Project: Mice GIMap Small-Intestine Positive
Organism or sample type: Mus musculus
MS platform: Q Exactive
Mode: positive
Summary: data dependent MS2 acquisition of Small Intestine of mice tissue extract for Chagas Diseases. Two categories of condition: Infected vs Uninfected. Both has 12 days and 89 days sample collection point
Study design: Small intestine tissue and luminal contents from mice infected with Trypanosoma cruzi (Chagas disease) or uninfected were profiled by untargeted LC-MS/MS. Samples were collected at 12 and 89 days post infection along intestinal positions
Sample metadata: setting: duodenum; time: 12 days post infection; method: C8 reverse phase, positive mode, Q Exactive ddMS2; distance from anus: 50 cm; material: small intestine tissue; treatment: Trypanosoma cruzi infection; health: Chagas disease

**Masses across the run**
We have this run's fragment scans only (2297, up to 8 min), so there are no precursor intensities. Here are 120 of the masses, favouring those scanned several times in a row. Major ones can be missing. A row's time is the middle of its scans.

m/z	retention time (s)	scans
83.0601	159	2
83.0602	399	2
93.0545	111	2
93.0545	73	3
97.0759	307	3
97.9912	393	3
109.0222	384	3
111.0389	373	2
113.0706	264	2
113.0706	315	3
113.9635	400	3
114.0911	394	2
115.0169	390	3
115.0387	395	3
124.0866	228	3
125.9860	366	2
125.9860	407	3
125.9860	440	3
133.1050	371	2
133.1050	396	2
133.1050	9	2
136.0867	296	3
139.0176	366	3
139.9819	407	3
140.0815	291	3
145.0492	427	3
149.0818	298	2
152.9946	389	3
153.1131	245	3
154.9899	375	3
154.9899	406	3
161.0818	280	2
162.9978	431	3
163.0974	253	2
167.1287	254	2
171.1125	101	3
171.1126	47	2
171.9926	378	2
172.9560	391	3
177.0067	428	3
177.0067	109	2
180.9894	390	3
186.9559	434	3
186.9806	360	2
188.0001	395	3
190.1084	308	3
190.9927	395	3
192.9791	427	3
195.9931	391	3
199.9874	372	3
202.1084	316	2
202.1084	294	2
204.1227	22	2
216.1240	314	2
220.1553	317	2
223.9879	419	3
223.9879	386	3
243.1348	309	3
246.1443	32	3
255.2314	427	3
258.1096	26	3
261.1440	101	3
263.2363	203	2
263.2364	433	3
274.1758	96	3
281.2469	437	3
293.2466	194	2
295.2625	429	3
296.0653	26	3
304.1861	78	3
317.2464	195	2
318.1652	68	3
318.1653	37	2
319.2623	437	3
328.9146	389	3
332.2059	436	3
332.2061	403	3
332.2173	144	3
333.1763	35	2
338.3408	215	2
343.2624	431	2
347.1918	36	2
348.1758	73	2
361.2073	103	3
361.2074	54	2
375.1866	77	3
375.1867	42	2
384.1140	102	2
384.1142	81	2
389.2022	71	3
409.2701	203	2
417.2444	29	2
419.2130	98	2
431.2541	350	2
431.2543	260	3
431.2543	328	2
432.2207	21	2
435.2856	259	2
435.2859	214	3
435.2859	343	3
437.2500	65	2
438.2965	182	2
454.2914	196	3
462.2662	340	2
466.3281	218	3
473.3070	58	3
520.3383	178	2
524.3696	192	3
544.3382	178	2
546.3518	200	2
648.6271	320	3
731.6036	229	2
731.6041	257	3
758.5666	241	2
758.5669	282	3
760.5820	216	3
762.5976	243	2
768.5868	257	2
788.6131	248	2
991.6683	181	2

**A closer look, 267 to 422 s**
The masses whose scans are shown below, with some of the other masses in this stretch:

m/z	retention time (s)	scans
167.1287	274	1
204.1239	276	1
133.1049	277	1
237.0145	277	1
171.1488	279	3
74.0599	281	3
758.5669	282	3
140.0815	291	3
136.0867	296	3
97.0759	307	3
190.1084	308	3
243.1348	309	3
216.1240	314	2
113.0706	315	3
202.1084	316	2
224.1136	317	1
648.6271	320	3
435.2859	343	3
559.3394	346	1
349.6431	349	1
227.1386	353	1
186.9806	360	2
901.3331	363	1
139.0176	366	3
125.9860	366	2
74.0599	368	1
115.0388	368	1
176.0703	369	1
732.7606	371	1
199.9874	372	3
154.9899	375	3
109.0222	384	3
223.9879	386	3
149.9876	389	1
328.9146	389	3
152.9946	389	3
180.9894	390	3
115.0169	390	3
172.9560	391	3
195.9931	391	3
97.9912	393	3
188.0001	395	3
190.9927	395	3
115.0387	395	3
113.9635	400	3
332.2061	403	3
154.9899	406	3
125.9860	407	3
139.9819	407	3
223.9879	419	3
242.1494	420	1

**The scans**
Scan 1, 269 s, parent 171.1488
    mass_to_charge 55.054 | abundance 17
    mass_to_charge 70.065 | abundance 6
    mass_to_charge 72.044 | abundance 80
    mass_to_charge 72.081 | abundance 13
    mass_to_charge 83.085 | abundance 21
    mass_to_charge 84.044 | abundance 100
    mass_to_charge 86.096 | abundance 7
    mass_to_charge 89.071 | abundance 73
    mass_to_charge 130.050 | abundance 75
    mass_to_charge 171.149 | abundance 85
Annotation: Best ion formula, uncertain: C9H19N2O+. Estimated probability 0.57.
Annotated peaks: 55.054 C4H7+; 70.065 C4H8N+; 72.044 C3H6NO+ loss of C6H13N; 72.081 C4H10N+ loss of C5H9NO; 83.085 C6H11+ loss of C3H8N2O; 84.044 C4H6NO+ loss of C5H13N; 86.096 C5H12N+ loss of C4H7NO; 89.071 C3H9N2O+ loss of C6H10; 171.149 C9H19N2O+ (precursor)

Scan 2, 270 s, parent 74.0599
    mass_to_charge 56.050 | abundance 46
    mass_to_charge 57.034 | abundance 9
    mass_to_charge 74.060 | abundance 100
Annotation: Tentatively Aminoacetone, CC(=O)CN (C3H7NO, [M+H]+). Estimated probability 0.52.
Ranked candidates for C3H7NO [M+H]+: 0.52 Aminoacetone, CC(=O)CN; 0.48 something else
Annotated peaks: 56.050 C3H6N+ loss of H2O; 57.034 C3H5O+ loss of NH3; 74.060 C3H8NO+ (precursor)

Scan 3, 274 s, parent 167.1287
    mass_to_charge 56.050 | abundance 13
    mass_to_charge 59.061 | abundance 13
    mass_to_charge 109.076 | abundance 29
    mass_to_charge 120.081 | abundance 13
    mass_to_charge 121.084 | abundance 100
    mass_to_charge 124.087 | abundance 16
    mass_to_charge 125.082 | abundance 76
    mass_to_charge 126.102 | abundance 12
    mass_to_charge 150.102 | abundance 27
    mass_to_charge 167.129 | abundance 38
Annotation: Ion formula C8H15N4+; adduct and structure open. Estimated probability 0.98.
Annotated peaks: 56.050 C3H6N+; 59.061 C2H7N2+; 109.076 C6H9N2+ loss of C2H6N2; 124.087 C6H10N3+ loss of C2H5N; 125.082 C5H9N4+ loss of C3H6; 126.102 C6H12N3+ loss of C2H3N; 150.102 C8H12N3+ loss of NH3; 167.129 C8H15N4+ (precursor)

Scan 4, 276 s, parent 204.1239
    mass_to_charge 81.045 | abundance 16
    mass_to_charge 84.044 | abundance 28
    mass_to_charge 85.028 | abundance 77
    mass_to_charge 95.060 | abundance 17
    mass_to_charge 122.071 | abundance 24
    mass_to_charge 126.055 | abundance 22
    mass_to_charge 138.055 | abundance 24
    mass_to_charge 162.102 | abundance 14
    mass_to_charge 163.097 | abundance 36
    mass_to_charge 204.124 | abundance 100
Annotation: Best ion formula, uncertain: C10H14N5+. Estimated probability 0.80.
Annotated peaks: 81.045 C4H5N2+; 95.060 C5H7N2+; 122.071 C6H8N3+ loss of C4H6N2; 162.102 C9H12N3+ loss of CH2N2; 163.097 C8H11N4+ loss of C2H3N; 204.124 C10H14N5+ (precursor)

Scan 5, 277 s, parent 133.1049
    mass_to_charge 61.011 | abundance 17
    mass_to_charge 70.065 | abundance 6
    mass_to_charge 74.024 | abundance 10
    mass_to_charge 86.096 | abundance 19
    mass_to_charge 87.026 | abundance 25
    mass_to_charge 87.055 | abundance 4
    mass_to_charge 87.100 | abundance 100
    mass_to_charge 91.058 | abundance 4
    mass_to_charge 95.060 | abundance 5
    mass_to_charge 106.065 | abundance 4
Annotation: Losses from the precursor: CH2O2 to 87.100.

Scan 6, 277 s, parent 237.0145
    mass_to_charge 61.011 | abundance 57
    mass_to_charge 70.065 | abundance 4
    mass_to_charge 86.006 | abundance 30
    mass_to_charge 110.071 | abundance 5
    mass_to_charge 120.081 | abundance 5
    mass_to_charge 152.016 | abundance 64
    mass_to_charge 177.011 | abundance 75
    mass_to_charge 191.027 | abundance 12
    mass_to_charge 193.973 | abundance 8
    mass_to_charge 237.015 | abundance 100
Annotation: Tentatively 2-(4,5-dihydro-1,3-thiazol-2-yl)-1,3-benzothiazol-6-ol, Oc1ccc2nc(C3=NCCS3)sc2c1 (C10H8N2OS2, [M+H]+). Estimated probability 0.51. Class: Benzothiazoles.
Ranked candidates for C10H8N2OS2 [M+H]+: 0.51 2-(4,5-dihydro-1,3-thiazol-2-yl)-1,3-benzothiazol-6-ol, Oc1ccc2nc(C3=NCCS3)sc2c1; 0.04 2-(4,5-dihydro-1,3-thiazol-2-yl)-1,2-benzothiazol-3-one, O=c1c2ccccc2sn1C1=NCCS1; 0.04 2-(4,5-dihydro-1,3-thiazol-2-yl)-1,3-benzothiazol-4-ol, Oc1cccc2sc(C3=NCCS3)nc12; 0.41 something else
Annotated peaks: 61.011 C2H5S+; 86.006 C3H4NS+; 152.016 C7H6NOS+ loss of C3H3NS; 177.011 C8H5N2OS+ loss of C2H4S; 191.027 C9H7N2OS+ loss of CH2S; 237.015 C10H9N2OS2+ (precursor)

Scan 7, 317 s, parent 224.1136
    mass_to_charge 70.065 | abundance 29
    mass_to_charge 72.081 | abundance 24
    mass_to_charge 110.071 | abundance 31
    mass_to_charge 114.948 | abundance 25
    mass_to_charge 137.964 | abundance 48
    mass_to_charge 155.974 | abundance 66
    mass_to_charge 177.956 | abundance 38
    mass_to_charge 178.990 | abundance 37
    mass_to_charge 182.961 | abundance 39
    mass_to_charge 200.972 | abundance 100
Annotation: Small ions: 72.081 C4H10N+, 70.065 C4H8N+.

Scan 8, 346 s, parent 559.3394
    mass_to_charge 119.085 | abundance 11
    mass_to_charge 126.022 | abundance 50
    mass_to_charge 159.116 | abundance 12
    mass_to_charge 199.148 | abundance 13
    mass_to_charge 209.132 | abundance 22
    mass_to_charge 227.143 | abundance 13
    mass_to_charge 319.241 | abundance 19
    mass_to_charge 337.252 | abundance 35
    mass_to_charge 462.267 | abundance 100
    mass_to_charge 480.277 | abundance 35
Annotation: Small ions: 159.116 C12H15+, 119.085 C9H11+. Formula candidates: C28H51N2O7S+ 0.14.

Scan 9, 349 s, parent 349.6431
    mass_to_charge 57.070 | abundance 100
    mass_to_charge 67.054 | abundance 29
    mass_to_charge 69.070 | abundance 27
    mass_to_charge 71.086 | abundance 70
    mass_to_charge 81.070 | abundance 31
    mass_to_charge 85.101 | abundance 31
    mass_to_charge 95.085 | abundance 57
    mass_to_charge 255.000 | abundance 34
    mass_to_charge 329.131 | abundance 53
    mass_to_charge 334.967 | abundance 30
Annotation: Small ions: 95.085 C7H11+, 85.101 C6H13+, 81.070 C6H9+, 71.086 C5H11+, 69.070 C5H9+, 67.054 C5H7+, 57.070 C4H9+.

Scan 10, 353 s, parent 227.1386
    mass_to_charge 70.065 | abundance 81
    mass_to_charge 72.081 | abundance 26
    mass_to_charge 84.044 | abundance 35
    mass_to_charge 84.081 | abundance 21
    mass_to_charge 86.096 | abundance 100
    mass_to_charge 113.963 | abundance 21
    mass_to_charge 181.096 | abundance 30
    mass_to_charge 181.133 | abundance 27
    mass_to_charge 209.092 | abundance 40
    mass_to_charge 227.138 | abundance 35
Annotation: Ion C11H19N2O3+, likely [M+H]+ of C11H18N2O3; structure open. Estimated probability 0.82. Class: Carboxylic acids and derivatives.
Annotated peaks: 70.065 C4H8N+; 72.081 C4H10N+; 84.044 C4H6NO+; 84.081 C5H10N+; 86.096 C5H12N+; 181.096 C9H13N2O2+ loss of C2H6O; 181.133 C10H17N2O+ loss of CH2O2; 227.138 C11H19N2O3+ (precursor)

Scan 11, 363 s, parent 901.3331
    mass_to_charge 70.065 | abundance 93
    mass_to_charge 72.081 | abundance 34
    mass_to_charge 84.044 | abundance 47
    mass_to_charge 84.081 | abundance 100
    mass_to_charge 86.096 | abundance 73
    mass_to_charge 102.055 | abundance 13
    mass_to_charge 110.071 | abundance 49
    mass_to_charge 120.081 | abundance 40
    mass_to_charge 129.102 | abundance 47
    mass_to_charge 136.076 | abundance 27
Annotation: Small ions: 136.076 C8H10NO+, 129.102 C6H13N2O+, 120.081 C8H10N+, 110.071 C5H8N3+, 102.055 C4H8NO2+, 86.096 C5H12N+, 84.081 C5H10N+, 84.044 C4H6NO+, 72.081 C4H10N+, 70.065 C4H8N+.

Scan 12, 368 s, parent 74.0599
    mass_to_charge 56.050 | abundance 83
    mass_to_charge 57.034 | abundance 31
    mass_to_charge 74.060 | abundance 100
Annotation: Tentatively Aminoacetone, CC(=O)CN (C3H7NO, [M+H]+). Estimated probability 0.52.
Ranked candidates for C3H7NO [M+H]+: 0.52 Aminoacetone, CC(=O)CN; 0.48 something else
Annotated peaks: 56.050 C3H6N+ loss of H2O; 57.034 C3H5O+ loss of NH3; 74.060 C3H8NO+ (precursor)

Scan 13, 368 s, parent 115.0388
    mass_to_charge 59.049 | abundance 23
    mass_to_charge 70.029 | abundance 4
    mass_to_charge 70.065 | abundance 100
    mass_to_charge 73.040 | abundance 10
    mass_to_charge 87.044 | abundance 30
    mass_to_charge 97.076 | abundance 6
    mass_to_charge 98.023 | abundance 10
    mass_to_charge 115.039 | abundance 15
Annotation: Losses from the precursor: CO to 87.044. Small ions: 87.044 C4H7O2+, 73.040 C2H5N2O+, 59.049 C3H7O+.

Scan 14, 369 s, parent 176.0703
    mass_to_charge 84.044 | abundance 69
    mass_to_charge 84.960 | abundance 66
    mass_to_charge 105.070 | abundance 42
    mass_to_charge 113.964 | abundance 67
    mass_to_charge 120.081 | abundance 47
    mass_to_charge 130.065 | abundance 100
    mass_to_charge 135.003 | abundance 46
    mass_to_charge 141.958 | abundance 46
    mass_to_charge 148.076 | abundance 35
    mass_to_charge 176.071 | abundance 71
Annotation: Ion formula C10H10NO2+; adduct and structure open.

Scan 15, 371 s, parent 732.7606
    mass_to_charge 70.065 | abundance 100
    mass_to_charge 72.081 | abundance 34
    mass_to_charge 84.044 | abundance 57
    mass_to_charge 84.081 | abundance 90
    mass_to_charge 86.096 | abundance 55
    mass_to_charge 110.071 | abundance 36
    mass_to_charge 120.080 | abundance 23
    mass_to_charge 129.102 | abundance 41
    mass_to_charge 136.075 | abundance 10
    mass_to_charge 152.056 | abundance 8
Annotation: Small ions: 136.075 C8H10NO+, 129.102 C6H13N2O+, 120.080 C8H10N+, 110.071 C5H8N3+, 86.096 C5H12N+, 84.081 C5H10N+, 84.044 C4H6NO+, 72.081 C4H10N+, 70.065 C4H8N+. Formula candidates: C49H98NO2+ 0.17.

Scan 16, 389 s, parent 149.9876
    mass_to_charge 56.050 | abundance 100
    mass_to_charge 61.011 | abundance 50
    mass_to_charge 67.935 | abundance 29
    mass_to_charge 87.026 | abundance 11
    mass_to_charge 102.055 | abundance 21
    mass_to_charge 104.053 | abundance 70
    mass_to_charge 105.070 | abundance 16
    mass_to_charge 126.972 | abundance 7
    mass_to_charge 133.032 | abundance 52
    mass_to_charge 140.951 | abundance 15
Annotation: No annotation.

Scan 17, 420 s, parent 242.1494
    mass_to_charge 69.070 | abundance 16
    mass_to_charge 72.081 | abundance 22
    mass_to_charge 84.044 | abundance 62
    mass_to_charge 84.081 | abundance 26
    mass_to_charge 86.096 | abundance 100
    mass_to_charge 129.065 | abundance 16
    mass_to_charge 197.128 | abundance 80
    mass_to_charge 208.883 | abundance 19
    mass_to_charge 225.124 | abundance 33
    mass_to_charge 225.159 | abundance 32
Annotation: Tentatively CC(C)CC1NC(=O)C(CCC(N)=O)NC1=O or a related isomer (C11H19N3O3, [M+H]+). Estimated probability 0.52. Class: Carboxylic acids and derivatives.
Ranked candidates for C11H19N3O3 [M+H]+: 0.30 CC(C)CC1NC(=O)C(CCC(N)=O)NC1=O; 0.03 3-(5-butan-2-yl-3,6-dioxopiperazin-2-yl)propanamide, CCC(C)C1NC(=O)C(CCC(N)=O)NC1=O (in silico); 0.67 something else
Annotated peaks: 69.070 C5H9+; 72.081 C4H10N+; 84.044 C4H6NO+; 84.081 C5H10N+; 86.096 C5H12N+; 129.065 C5H9N2O2+; 197.128 C10H17N2O2+ loss of CH3NO; 225.124 C11H17N2O3+ loss of NH3

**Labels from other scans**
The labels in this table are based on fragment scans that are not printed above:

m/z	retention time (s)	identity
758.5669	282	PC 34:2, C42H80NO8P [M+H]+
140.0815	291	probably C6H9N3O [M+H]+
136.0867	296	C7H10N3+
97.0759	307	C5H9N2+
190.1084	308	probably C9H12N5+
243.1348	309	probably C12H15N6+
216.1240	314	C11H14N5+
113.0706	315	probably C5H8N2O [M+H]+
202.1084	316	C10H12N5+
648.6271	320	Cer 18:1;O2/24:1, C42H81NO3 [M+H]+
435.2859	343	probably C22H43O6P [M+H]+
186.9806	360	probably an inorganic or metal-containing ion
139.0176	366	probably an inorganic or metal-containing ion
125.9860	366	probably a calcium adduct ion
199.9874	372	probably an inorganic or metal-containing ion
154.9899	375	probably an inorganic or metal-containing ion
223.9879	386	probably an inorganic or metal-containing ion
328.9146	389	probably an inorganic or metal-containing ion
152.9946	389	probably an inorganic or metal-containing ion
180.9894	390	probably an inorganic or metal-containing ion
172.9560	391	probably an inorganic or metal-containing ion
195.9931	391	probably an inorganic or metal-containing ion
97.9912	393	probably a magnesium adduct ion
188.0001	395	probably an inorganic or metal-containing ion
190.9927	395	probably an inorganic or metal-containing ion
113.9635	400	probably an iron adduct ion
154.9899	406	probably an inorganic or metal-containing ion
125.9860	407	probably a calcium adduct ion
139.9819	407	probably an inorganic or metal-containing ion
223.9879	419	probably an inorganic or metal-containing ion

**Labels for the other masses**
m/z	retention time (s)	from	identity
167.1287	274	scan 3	C8H15N4+
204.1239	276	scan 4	tentatively C10H14N5+
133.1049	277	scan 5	unassigned
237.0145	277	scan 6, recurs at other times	tentatively 2-(4,5-dihydro-1,3-thiazol-2-yl)-1,3-benzothiazol-6-ol, C10H8N2OS2 [M+H]+ (perhaps background, or a peak's tail)
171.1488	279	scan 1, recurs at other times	tentatively C9H19N2O+ (perhaps background, or a peak's tail)
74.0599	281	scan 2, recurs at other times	tentatively Aminoacetone, C3H7NO [M+H]+ (perhaps background, or a peak's tail)
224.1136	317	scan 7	unassigned
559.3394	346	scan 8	unassigned
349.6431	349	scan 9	unassigned
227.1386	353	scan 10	probably C11H18N2O3 [M+H]+
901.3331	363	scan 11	unassigned
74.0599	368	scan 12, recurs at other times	tentatively Aminoacetone, C3H7NO [M+H]+ (perhaps background, or a peak's tail)
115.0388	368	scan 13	unassigned
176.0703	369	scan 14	probably C10H10NO2+
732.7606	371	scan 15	unassigned
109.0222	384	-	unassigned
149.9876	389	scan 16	unassigned
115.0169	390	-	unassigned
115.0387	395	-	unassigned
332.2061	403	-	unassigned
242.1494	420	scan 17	tentatively CC(C)CC1NC(=O)C(CCC(N)=O)NC1=O or an isomer, C11H19N3O3 [M+H]+